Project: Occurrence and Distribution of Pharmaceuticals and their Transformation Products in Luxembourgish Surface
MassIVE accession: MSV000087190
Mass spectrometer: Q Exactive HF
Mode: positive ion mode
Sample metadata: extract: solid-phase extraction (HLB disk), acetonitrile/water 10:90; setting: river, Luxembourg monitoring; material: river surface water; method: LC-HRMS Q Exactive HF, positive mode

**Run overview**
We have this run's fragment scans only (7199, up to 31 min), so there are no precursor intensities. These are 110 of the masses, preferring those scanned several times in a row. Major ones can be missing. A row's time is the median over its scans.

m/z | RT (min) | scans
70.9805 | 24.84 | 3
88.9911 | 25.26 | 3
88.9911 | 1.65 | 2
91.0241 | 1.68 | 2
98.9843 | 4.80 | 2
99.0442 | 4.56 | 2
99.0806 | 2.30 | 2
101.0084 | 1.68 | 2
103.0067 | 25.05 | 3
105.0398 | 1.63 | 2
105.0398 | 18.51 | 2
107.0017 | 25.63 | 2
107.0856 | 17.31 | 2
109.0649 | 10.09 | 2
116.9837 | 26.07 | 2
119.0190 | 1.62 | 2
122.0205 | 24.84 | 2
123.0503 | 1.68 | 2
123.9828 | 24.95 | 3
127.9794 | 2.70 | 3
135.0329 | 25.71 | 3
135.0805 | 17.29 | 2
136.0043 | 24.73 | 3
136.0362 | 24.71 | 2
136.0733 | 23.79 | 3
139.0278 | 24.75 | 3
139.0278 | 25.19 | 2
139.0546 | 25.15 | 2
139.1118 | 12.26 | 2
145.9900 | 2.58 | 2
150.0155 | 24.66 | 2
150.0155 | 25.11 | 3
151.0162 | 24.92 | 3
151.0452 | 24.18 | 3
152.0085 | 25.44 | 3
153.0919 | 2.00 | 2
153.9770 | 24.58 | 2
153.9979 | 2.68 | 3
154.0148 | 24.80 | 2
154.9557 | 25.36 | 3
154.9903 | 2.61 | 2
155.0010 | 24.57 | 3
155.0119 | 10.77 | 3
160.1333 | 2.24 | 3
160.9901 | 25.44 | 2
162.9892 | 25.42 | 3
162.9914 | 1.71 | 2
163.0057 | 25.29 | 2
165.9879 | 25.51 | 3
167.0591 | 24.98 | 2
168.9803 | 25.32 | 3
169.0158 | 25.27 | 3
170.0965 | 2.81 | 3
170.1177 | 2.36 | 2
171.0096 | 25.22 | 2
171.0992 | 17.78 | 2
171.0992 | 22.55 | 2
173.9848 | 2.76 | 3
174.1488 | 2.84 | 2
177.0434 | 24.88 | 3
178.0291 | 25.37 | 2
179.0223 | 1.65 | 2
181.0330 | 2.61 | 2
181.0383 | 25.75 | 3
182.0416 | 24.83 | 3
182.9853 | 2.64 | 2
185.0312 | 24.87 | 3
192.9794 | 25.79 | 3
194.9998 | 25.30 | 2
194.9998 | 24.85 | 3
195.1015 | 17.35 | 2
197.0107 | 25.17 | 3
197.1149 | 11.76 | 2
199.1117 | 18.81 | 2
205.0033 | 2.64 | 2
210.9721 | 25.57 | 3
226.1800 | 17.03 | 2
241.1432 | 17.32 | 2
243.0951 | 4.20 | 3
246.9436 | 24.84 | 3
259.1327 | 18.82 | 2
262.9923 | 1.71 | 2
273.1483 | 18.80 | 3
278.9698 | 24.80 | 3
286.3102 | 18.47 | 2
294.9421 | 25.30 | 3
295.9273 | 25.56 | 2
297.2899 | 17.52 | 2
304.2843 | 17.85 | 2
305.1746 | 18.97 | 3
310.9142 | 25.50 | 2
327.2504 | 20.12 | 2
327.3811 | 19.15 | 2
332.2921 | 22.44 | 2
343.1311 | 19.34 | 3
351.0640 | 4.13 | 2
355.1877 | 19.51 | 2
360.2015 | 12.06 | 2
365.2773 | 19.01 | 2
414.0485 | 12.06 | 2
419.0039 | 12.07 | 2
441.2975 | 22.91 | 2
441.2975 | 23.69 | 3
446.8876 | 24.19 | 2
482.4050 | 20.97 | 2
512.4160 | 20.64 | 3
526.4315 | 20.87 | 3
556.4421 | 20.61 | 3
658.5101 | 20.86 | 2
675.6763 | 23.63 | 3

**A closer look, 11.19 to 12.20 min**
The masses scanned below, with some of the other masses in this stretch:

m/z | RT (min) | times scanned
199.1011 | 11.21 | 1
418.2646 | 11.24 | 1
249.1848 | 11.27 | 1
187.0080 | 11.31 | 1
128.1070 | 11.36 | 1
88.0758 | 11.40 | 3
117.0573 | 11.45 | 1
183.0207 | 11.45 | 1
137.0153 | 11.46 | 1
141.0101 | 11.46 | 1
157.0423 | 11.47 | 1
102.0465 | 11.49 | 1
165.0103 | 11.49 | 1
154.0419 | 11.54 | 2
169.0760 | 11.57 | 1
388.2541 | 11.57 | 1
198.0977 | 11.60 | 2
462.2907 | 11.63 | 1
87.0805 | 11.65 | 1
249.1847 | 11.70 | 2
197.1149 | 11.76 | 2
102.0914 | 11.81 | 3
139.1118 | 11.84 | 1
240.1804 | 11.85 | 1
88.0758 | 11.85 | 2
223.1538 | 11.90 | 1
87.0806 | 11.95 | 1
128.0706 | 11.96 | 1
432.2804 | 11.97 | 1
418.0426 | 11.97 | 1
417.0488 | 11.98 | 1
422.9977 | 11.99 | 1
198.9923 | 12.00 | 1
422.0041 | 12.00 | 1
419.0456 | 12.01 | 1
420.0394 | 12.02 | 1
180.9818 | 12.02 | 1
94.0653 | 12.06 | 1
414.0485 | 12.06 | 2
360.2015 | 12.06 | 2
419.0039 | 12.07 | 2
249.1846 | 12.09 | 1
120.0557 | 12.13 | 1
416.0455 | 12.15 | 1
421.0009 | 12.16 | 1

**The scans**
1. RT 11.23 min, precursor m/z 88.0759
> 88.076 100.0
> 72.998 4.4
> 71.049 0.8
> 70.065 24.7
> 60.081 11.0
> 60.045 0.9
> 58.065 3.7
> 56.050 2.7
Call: Ion C4H10NO+, likely [M+H]+ of C4H9NO; structure open. (p = 1.00).
Chance of each structure for C4H9NO [M+H]+:
- 2-(1-Aziridinyl)ethanol, OCCN1CC1, p=0.16
- butanal oxime, CCCC=NO, p=0.03
- N-propylformamide, CCCNC=O, p=0.03
- none of these, p=0.78
Peak formulas, by exact mass:
- 88.076: C4H10NO+ precursor
- 70.065: C4H8N+ loss of H2O
- 60.081: C3H10N+ loss of CO
- 58.065: C3H8N+ loss of CH2O
- 56.050: C3H6N+ loss of CH4O

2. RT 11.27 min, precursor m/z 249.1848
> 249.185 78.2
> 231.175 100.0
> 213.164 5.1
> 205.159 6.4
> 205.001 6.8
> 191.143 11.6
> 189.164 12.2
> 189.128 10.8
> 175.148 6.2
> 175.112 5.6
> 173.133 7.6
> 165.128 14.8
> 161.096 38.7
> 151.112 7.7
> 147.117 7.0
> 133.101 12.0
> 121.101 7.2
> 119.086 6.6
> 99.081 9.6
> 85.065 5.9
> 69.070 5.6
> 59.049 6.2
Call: Ion C16H25O2+, likely [M+H]+ of C16H24O2; structure open. (p = 0.79).
Peak formulas, by exact mass:
- 249.185: C16H25O2+ precursor
- 231.175: C16H23O+ loss of H2O
- 213.164: C16H21+ loss of 2 H2O
- 205.159: C14H21O+ loss of C2H4O
- 191.143: C13H19O+ loss of C3H6O
- 189.164: C14H21+ loss of C2H4O2
- 189.128: C13H17O+ loss of C3H8O
- 175.148: C13H19+ loss of C3H6O2
- 175.112: C12H15O+ loss of C4H10O
- 173.133: C13H17+ loss of C3H8O2
- 165.128: C11H17O+ loss of C5H8O
- 161.096: C11H13O+ loss of C5H12O
- 151.112: C10H15O+ loss of C6H10O
- 147.117: C11H15+
- 133.101: C10H13+
- 121.101: C9H13+
- 119.086: C9H11+
- 99.081: C6H11O+
- 85.065: C5H9O+
- 69.070: C5H9+
- 59.049: C3H7O+

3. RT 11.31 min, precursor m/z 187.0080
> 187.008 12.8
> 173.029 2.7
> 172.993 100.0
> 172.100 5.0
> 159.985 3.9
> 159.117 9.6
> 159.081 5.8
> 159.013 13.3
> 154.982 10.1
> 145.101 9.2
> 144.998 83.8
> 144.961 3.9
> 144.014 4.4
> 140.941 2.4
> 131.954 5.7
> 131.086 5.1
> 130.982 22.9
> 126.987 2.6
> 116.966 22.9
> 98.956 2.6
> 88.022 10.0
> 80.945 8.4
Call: Losses from the precursor: CO to 159.013, CH4O to 154.982, C2H2O to 144.998. Formula: undetermined. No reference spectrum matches.

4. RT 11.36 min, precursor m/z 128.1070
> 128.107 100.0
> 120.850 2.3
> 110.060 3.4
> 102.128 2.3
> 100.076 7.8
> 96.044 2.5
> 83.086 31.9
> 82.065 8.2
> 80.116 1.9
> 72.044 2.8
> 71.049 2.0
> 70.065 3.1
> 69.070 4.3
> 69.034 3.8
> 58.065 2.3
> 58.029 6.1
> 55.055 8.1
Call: The ion is C7H14NO+. (p = 1.00).
Chance of each structure for C7H13NO [M+H]+:
- N-Cyclohexylformamide, O=CNC1CCCCC1, p=0.21
- none of these, p=0.79
Peak formulas, by exact mass:
- 128.107: C7H14NO+ precursor
- 100.076: C5H10NO+ loss of C2H4
- 83.086: C6H11+ loss of CH3NO
- 82.065: C5H8N+ loss of C2H6O
- 72.044: C3H6NO+ loss of C4H8
- 71.049: C4H7O+ loss of C3H7N
- 70.065: C4H8N+ loss of C3H6O
- 69.070: C5H9+ loss of C2H5NO
- 69.034: C4H5O+ loss of C3H9N
- 58.065: C3H8N+ loss of C4H6O
- 58.029: C2H4NO+ loss of C5H10
- 55.055: C4H7+ loss of C3H7NO

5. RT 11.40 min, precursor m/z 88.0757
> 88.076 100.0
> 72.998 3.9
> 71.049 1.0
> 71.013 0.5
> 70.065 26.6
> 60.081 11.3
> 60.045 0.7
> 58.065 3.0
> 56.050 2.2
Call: Ion C4H10NO+, likely [M+H]+ of C4H9NO; structure open. (p = 0.79).
Chance of each structure for C4H9NO [M+H]+:
- 2-methylazetidin-2-ol, CC1(O)CCN1, p=0.04
- 3-aminobut-3-en-2-ol, C=C(N)C(C)O, p=0.04
- 1-imino-2-methylpropan-2-ol, CC(C)(O)C=N, p=0.03
- none of these, p=0.89
Peak formulas, by exact mass:
- 88.076: C4H10NO+ precursor
- 70.065: C4H8N+ loss of H2O
- 60.081: C3H10N+ loss of CO
- 58.065: C3H8N+ loss of CH2O
- 56.050: C3H6N+ loss of CH4O

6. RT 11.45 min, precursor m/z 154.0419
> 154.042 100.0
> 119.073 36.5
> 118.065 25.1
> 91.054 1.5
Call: The ion is C8H9ClN+. (p = 0.99).
Chance of each structure for C8H8ClN [M+H]+:
- 5-chloro-2,3-dihydro-1H-indole, Clc1ccc2c(c1)CCN2, p=0.12
- 4-chloro-2,3-dihydro-1H-indole, Clc1cccc2c1CCN2, p=0.08
- 7-chloro-2,3-dihydro-1H-indole, Clc1cccc2c1NCC2, p=0.07
- 6-chloro-2,3-dihydro-1H-indole, Clc1ccc2c(c1)NCC2, p=0.03
- none of these, p=0.70
Peak formulas, by exact mass:
- 154.042: C8H9ClN+ precursor
- 119.073: C8H9N+•
- 118.065: C8H8N+ loss of HCl
- 91.054: C7H7+ loss of CH2ClN

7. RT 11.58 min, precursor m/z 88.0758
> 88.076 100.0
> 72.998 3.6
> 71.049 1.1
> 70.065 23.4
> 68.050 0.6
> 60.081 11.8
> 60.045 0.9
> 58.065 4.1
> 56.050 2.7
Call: Ion C4H10NO+, likely [M+H]+ of C4H9NO; structure open. (p = 0.79).
Chance of each structure for C4H9NO [M+H]+:
- 2-methylazetidin-2-ol, CC1(O)CCN1, p=0.04
- 3-aminobut-3-en-2-ol, C=C(N)C(C)O, p=0.04
- 1-imino-2-methylpropan-2-ol, CC(C)(O)C=N, p=0.03
- none of these, p=0.89
Peak formulas, by exact mass:
- 88.076: C4H10NO+ precursor
- 71.049: C4H7O+ loss of NH3
- 70.065: C4H8N+ loss of H2O
- 60.081: C3H10N+ loss of CO
- 58.065: C3H8N+ loss of CH2O
- 56.050: C3H6N+ loss of CH4O

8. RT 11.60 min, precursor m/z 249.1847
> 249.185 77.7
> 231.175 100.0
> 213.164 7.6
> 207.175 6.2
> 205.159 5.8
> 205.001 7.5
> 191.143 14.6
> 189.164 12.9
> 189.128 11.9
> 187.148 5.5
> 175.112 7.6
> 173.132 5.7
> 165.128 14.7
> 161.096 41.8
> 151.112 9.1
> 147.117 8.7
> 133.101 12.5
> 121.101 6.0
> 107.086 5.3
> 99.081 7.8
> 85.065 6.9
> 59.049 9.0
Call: Ion C16H25O2+, likely [M+H]+ of C16H24O2; structure open. (p = 0.80).
Peak formulas, by exact mass:
- 249.185: C16H25O2+ precursor
- 231.175: C16H23O+ loss of H2O
- 213.164: C16H21+ loss of 2 H2O
- 207.175: C14H23O+ loss of C2H2O
- 205.159: C14H21O+ loss of C2H4O
- 191.143: C13H19O+ loss of C3H6O
- 189.164: C14H21+ loss of C2H4O2
- 189.128: C13H17O+ loss of C3H8O
- 187.148: C14H19+ loss of C2H6O2
- 175.112: C12H15O+ loss of C4H10O
- 173.132: C13H17+ loss of C3H8O2
- 165.128: C11H17O+ loss of C5H8O
- 161.096: C11H13O+ loss of C5H12O
- 151.112: C10H15O+ loss of C6H10O
- 147.117: C11H15+
- 133.101: C10H13+
- 121.101: C9H13+
- 107.086: C8H11+
- 99.081: C6H11O+
- 85.065: C5H9O+
- 59.049: C3H7O+

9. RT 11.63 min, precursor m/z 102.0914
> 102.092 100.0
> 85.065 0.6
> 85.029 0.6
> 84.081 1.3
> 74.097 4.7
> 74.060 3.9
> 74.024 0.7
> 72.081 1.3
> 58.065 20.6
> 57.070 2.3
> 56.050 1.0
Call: The ion is C5H12NO+. (p = 1.00).
Peak formulas, by exact mass:
- 102.092: C5H12NO+ precursor
- 84.081: C5H10N+ loss of H2O
- 74.097: C4H12N+ loss of CO
- 74.060: C3H8NO+ loss of C2H4
- 72.081: C4H10N+ loss of CH2O
- 58.065: C3H8N+ loss of C2H4O
- 57.070: C4H9+ loss of CH3NO
- 56.050: C3H6N+ loss of C2H6O

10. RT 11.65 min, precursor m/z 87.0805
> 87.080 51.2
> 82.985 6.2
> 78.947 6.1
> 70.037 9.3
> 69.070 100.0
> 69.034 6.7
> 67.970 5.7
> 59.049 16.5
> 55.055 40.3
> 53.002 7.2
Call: Ion C5H11O+, likely [M+H]+ of C5H10O; structure open. (p = 0.99). Likely class: Organooxygen compounds.
Chance of each structure for C5H10O [M+H]+:
- Pentanal, CCCCC=O, p=0.37
- Isovaleraldehyde, CC(C)CC=O, p=0.07
- 2-methylbutanal, CCC(C)C=O, p=0.06
- 2-methyl-3-buten-2-ol, C=CC(C)(C)O, p=0.05
- none of these, p=0.45
Peak formulas, by exact mass:
- 87.080: C5H11O+ precursor
- 69.070: C5H9+ loss of H2O
- 59.049: C3H7O+ loss of C2H4
- 55.055: C4H7+ loss of CH4O

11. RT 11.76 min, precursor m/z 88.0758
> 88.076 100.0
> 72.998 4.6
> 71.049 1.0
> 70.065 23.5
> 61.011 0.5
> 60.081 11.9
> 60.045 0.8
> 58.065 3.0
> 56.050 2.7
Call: Ion C4H10NO+, likely [M+H]+ of C4H9NO; structure open. (p = 0.90).
Chance of each structure for C4H9NO [M+H]+:
- 3-iminobutan-2-ol, CC(=N)C(C)O, p=0.07
- 4-iminobutan-2-ol, CC(O)CC=N, p=0.07
- 4-iminobutan-1-ol, N=CCCCO, p=0.05
- none of these, p=0.81
Peak formulas, by exact mass:
- 88.076: C4H10NO+ precursor
- 71.049: C4H7O+ loss of NH3
- 70.065: C4H8N+ loss of H2O
- 60.081: C3H10N+ loss of CO
- 58.065: C3H8N+ loss of CH2O
- 56.050: C3H6N+ loss of CH4O

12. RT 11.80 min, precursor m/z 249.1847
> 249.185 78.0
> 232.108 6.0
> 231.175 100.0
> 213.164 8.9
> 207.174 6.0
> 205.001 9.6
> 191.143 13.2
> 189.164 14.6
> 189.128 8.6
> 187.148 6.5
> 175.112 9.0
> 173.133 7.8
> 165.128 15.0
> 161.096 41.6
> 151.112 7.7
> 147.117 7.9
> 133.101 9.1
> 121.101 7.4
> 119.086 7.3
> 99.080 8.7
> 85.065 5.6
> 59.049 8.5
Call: Ion C16H25O2+, likely [M+H]+ of C16H24O2; structure open. (p = 0.80).
Peak formulas, by exact mass:
- 249.185: C16H25O2+ precursor
- 231.175: C16H23O+ loss of H2O
- 213.164: C16H21+ loss of 2 H2O
- 207.174: C14H23O+ loss of C2H2O
- 191.143: C13H19O+ loss of C3H6O
- 189.164: C14H21+ loss of C2H4O2
- 189.128: C13H17O+ loss of C3H8O
- 187.148: C14H19+ loss of C2H6O2
- 175.112: C12H15O+ loss of C4H10O
- 173.133: C13H17+ loss of C3H8O2
- 165.128: C11H17O+ loss of C5H8O
- 161.096: C11H13O+ loss of C5H12O
- 151.112: C10H15O+ loss of C6H10O
- 147.117: C11H15+
- 133.101: C10H13+
- 121.101: C9H13+
- 119.086: C9H11+
- 99.080: C6H11O+
- 85.065: C5H9O+
- 59.049: C3H7O+

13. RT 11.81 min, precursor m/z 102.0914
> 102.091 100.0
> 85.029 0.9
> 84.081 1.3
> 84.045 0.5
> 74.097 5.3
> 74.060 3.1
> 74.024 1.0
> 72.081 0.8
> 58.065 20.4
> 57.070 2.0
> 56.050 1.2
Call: The ion is C5H12NO+. (p = 1.00).
Peak formulas, by exact mass:
- 102.091: C5H12NO+ precursor
- 84.081: C5H10N+ loss of H2O
- 74.097: C4H12N+ loss of CO
- 74.060: C3H8NO+ loss of C2H4
- 58.065: C3H8N+ loss of C2H4O
- 57.070: C4H9+ loss of CH3NO
- 56.050: C3H6N+ loss of C2H6O

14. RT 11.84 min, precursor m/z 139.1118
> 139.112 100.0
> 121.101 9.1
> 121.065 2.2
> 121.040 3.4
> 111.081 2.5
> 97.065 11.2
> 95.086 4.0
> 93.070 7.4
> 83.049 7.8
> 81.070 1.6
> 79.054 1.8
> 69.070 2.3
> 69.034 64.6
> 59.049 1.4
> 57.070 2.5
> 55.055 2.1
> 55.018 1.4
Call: C9H14O, seen as [M+H]+. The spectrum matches Isophorone, CC1=CC(=O)CC(C)(C)C1 (MSI level 2). Class: Organooxygen compounds.
Peak formulas, by exact mass:
- 139.112: C9H15O+ precursor
- 121.101: C9H13+ loss of H2O
- 111.081: C7H11O+ loss of C2H4
- 97.065: C6H9O+ loss of C3H6
- 95.086: C7H11+ loss of C2H4O
- 93.070: C7H9+ loss of C2H6O
- 83.049: C5H7O+ loss of C4H8
- 81.070: C6H9+ loss of C3H6O
- 79.054: C6H7+ loss of C3H8O
- 69.034: C4H5O+ loss of C5H10
- 55.055: C4H7+ loss of C5H8O

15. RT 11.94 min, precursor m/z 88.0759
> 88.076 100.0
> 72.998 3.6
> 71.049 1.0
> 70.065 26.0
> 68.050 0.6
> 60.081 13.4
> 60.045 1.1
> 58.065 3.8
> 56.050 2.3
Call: Ion C4H10NO+, likely [M+H]+ of C4H9NO; structure open. (p = 0.79).
Chance of each structure for C4H9NO [M+H]+:
- 2-methylazetidin-2-ol, CC1(O)CCN1, p=0.04
- 3-aminobut-3-en-2-ol, C=C(N)C(C)O, p=0.04
- 1-imino-2-methylpropan-2-ol, CC(C)(O)C=N, p=0.03
- none of these, p=0.89
Peak formulas, by exact mass:
- 88.076: C4H10NO+ precursor
- 70.065: C4H8N+ loss of H2O
- 60.081: C3H10N+ loss of CO
- 60.045: C2H6NO+ loss of C2H4
- 58.065: C3H8N+ loss of CH2O
- 56.050: C3H6N+ loss of CH4O

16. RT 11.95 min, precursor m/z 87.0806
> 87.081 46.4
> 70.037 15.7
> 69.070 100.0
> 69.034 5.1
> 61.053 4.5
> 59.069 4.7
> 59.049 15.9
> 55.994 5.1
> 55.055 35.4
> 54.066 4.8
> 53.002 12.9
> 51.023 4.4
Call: Ion C5H11O+, likely [M+H]+ of C5H10O; structure open. (p = 0.85).
Chance of each structure for C5H10O [M+H]+:
- Pentanal, CCCCC=O, p=0.31
- Cyclopentanol, OC1CCCC1, p=0.06
- 1-Penten-3-ol, C=CC(O)CC, p=0.05
- Tetrahydropyran, C1CCOCC1, p=0.05
- none of these, p=0.53
Peak formulas, by exact mass:
- 87.081: C5H11O+ precursor
- 69.070: C5H9+ loss of H2O
- 59.049: C3H7O+ loss of C2H4
- 55.055: C4H7+ loss of CH4O

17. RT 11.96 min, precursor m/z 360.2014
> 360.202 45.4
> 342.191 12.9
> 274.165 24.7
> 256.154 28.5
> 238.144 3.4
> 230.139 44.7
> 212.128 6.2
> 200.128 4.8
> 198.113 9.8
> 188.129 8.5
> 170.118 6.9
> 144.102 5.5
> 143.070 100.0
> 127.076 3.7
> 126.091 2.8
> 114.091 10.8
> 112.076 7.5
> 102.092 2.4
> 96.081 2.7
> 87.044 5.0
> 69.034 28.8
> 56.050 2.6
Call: Ion C17H30NO7+, likely [M+H]+ of C17H29NO7; structure open. (p = 0.97).
Chance of each structure for C17H29NO7 [M+H]+:
- C=C(C)C(=O)OCC(O)CN(CC(C)O)CC(O)COC(=O)C(=C)C (in silico), p=0.14
- none of these, p=0.86
Peak formulas, by exact mass:
- 360.202: C17H30NO7+ precursor
- 342.191: C17H28NO6+ loss of H2O
- 274.165: C13H24NO5+ loss of C4H6O2
- 256.154: C13H22NO4+
- 230.139: C11H20NO4+
- 212.128: C11H18NO3+
- 200.128: C10H18NO3+
- 198.113: C10H16NO3+
- 188.129: C9H18NO3+
- 170.118: C9H16NO2+
- 144.102: C7H14NO2+
- 143.070: C7H11O3+
- 114.091: C6H12NO+
- 112.076: C6H10NO+
- 87.044: C4H7O2+
- 69.034: C4H5O+

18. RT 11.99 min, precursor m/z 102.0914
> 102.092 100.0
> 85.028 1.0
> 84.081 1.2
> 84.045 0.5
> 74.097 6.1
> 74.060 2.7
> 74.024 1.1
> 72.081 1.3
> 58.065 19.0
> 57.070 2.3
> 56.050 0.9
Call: The ion is C5H12NO+. (p = 1.00).
Peak formulas, by exact mass:
- 102.092: C5H12NO+ precursor
- 84.081: C5H10N+ loss of H2O
- 74.097: C4H12N+ loss of CO
- 74.060: C3H8NO+ loss of C2H4
- 72.081: C4H10N+ loss of CH2O
- 58.065: C3H8N+ loss of C2H4O
- 57.070: C4H9+ loss of CH3NO
- 56.050: C3H6N+ loss of C2H6O

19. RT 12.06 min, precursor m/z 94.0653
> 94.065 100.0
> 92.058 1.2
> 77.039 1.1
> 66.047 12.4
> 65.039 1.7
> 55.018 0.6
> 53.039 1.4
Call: The ion is C6H8N+. (p = 1.00). Likely class: Benzene and substituted derivatives.
Peak formulas, by exact mass:
- 94.065: C6H8N+ precursor
- 77.039: C6H5+ loss of NH3
- 65.039: C5H5+ loss of CH3N
- 53.039: C4H5+ loss of C2H3N

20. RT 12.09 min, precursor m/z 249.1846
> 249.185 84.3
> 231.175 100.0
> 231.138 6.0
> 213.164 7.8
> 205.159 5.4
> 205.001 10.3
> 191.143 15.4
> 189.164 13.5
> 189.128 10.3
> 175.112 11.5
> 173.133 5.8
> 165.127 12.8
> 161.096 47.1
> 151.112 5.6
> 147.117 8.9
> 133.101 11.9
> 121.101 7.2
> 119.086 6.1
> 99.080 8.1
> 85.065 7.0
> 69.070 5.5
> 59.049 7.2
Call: Ion C16H25O2+, likely [M+H]+ of C16H24O2; structure open. (p = 0.79).
Peak formulas, by exact mass:
- 249.185: C16H25O2+ precursor
- 231.175: C16H23O+ loss of H2O
- 213.164: C16H21+ loss of 2 H2O
- 205.159: C14H21O+ loss of C2H4O
- 191.143: C13H19O+ loss of C3H6O
- 189.164: C14H21+ loss of C2H4O2
- 189.128: C13H17O+ loss of C3H8O
- 175.112: C12H15O+ loss of C4H10O
- 173.133: C13H17+ loss of C3H8O2
- 165.127: C11H17O+ loss of C5H8O
- 161.096: C11H13O+ loss of C5H12O
- 151.112: C10H15O+ loss of C6H10O
- 147.117: C11H15+
- 133.101: C10H13+
- 121.101: C9H13+
- 119.086: C9H11+
- 99.080: C6H11O+
- 85.065: C5H9O+
- 69.070: C5H9+
- 59.049: C3H7O+

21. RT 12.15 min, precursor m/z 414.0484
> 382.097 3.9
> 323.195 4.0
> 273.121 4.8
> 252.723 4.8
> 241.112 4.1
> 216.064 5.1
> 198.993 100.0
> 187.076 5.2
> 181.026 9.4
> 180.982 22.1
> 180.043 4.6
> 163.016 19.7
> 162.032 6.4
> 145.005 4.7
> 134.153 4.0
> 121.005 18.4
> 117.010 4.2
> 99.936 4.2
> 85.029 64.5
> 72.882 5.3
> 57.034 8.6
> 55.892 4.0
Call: C12H19Cl3O8, [M+NH4]+: Sucralose or an isomer (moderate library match). OCC1OC(OC2(CCl)OC(CCl)C(O)C2O)C(O)C(O)C1Cl. Belongs to Organooxygen compounds.
Peak formulas, by exact mass:
- 198.993: C6H9Cl2O3+
- 180.982: C6H7Cl2O2+
- 180.043: C6H11ClNO3+
- 163.016: C6H8ClO3+
- 162.032: C6H9ClNO2+
- 145.005: C6H6ClO2+
- 121.005: C4H6ClO2+
- 85.029: C4H5O2+

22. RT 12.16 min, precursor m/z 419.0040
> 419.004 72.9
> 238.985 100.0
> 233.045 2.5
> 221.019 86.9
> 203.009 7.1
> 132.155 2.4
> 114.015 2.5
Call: Elutes with scan 21, and the two masses fit one molecule, C12H19Cl3O8, as [M+NH4]+ there and [M+Na]+ here. [M+Na]+ of C12H19Cl3O8: Sucralose, OCC1OC(OC2(CCl)OC(CCl)C(O)C2O)C(O)C(O)C1Cl, or an isomer much like it. (p = 0.96). Likely class: Organooxygen compounds.
Chance of each structure for C12H19Cl3O8 [M+Na]+:
- Sucralose, OCC1OC(OC2(CCl)OC(CCl)C(O)C2O)C(O)C(O)C1Cl, p=0.50
- none of these, p=0.50
Peak formulas, by exact mass:
- 419.004: C12H19Cl3NaO8+ precursor
- 238.985: C6H10Cl2NaO4+
- 221.019: C6H11ClNaO5+
- 203.009: C6H9ClNaO4+

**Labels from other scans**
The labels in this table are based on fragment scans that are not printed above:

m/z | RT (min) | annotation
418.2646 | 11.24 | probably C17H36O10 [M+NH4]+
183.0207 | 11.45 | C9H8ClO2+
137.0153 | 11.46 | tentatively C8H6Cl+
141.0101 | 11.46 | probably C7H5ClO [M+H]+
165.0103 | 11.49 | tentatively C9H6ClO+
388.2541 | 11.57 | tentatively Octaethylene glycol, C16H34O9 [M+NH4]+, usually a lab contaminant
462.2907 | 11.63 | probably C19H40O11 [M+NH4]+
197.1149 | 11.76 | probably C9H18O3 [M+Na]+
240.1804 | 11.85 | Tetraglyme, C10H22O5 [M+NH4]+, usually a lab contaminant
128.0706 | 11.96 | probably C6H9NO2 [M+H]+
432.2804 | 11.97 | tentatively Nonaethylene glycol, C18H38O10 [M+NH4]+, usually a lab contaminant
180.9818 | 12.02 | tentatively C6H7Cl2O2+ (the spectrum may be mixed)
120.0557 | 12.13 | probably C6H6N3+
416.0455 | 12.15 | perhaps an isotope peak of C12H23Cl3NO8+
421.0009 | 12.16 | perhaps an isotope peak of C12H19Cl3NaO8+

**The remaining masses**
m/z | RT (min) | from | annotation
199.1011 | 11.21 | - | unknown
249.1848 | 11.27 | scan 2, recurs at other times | probably C16H24O2 [M+H]+ (perhaps background, or a peak's tail)
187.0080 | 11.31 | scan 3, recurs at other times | unknown (perhaps background, or a peak's tail)
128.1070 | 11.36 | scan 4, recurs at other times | C7H14NO+ (perhaps background, or a peak's tail)
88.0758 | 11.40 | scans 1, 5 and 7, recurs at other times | probably C4H9NO [M+H]+ (perhaps background, or a peak's tail)
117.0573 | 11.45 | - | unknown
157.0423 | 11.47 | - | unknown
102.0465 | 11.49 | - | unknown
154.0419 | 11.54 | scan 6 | C8H9ClN+
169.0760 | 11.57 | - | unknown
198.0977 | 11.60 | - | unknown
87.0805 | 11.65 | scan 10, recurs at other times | probably C5H10O [M+H]+ (perhaps background, or a peak's tail)
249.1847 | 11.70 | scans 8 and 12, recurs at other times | probably C16H24O2 [M+H]+ (perhaps background, or a peak's tail)
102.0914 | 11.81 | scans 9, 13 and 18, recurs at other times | C5H12NO+ (perhaps background, or a peak's tail)
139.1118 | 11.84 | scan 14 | putatively Isophorone, C9H14O [M+H]+
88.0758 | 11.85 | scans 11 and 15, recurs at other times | probably C4H9NO [M+H]+ (perhaps background, or a peak's tail)
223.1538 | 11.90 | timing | probably [M+H]+ of the molecule that gives 240.1804 (Tetraglyme), usually a lab contaminant
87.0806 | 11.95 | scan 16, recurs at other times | probably C5H10O [M+H]+ (perhaps background, or a peak's tail)
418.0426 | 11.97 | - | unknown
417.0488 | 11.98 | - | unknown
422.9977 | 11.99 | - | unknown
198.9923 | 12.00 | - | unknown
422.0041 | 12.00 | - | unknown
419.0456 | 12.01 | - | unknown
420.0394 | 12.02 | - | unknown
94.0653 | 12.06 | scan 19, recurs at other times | C6H8N+ (perhaps background, or a peak's tail)
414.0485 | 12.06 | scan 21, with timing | probably [M+NH4]+ of the molecule that gives 419.0039 (Sucralose or an isomer)
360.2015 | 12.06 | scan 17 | probably C17H29NO7 [M+H]+
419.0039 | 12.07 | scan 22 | Sucralose or an isomer, C12H19Cl3O8 [M+Na]+
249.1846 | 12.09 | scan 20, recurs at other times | probably C16H24O2 [M+H]+ (perhaps background, or a peak's tail)

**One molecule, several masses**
- At 11.85 min, 2 masses probably come from one molecule, Tetraglyme (C10H22O5), usually a lab contaminant: 240.1804 [M+NH4]+ and 223.1538 [M+H]+.
- At 12.07 min, 2 masses probably come from one molecule, Sucralose or an isomer (C12H19Cl3O8): 419.0039 [M+Na]+ and 414.0485 [M+NH4]+.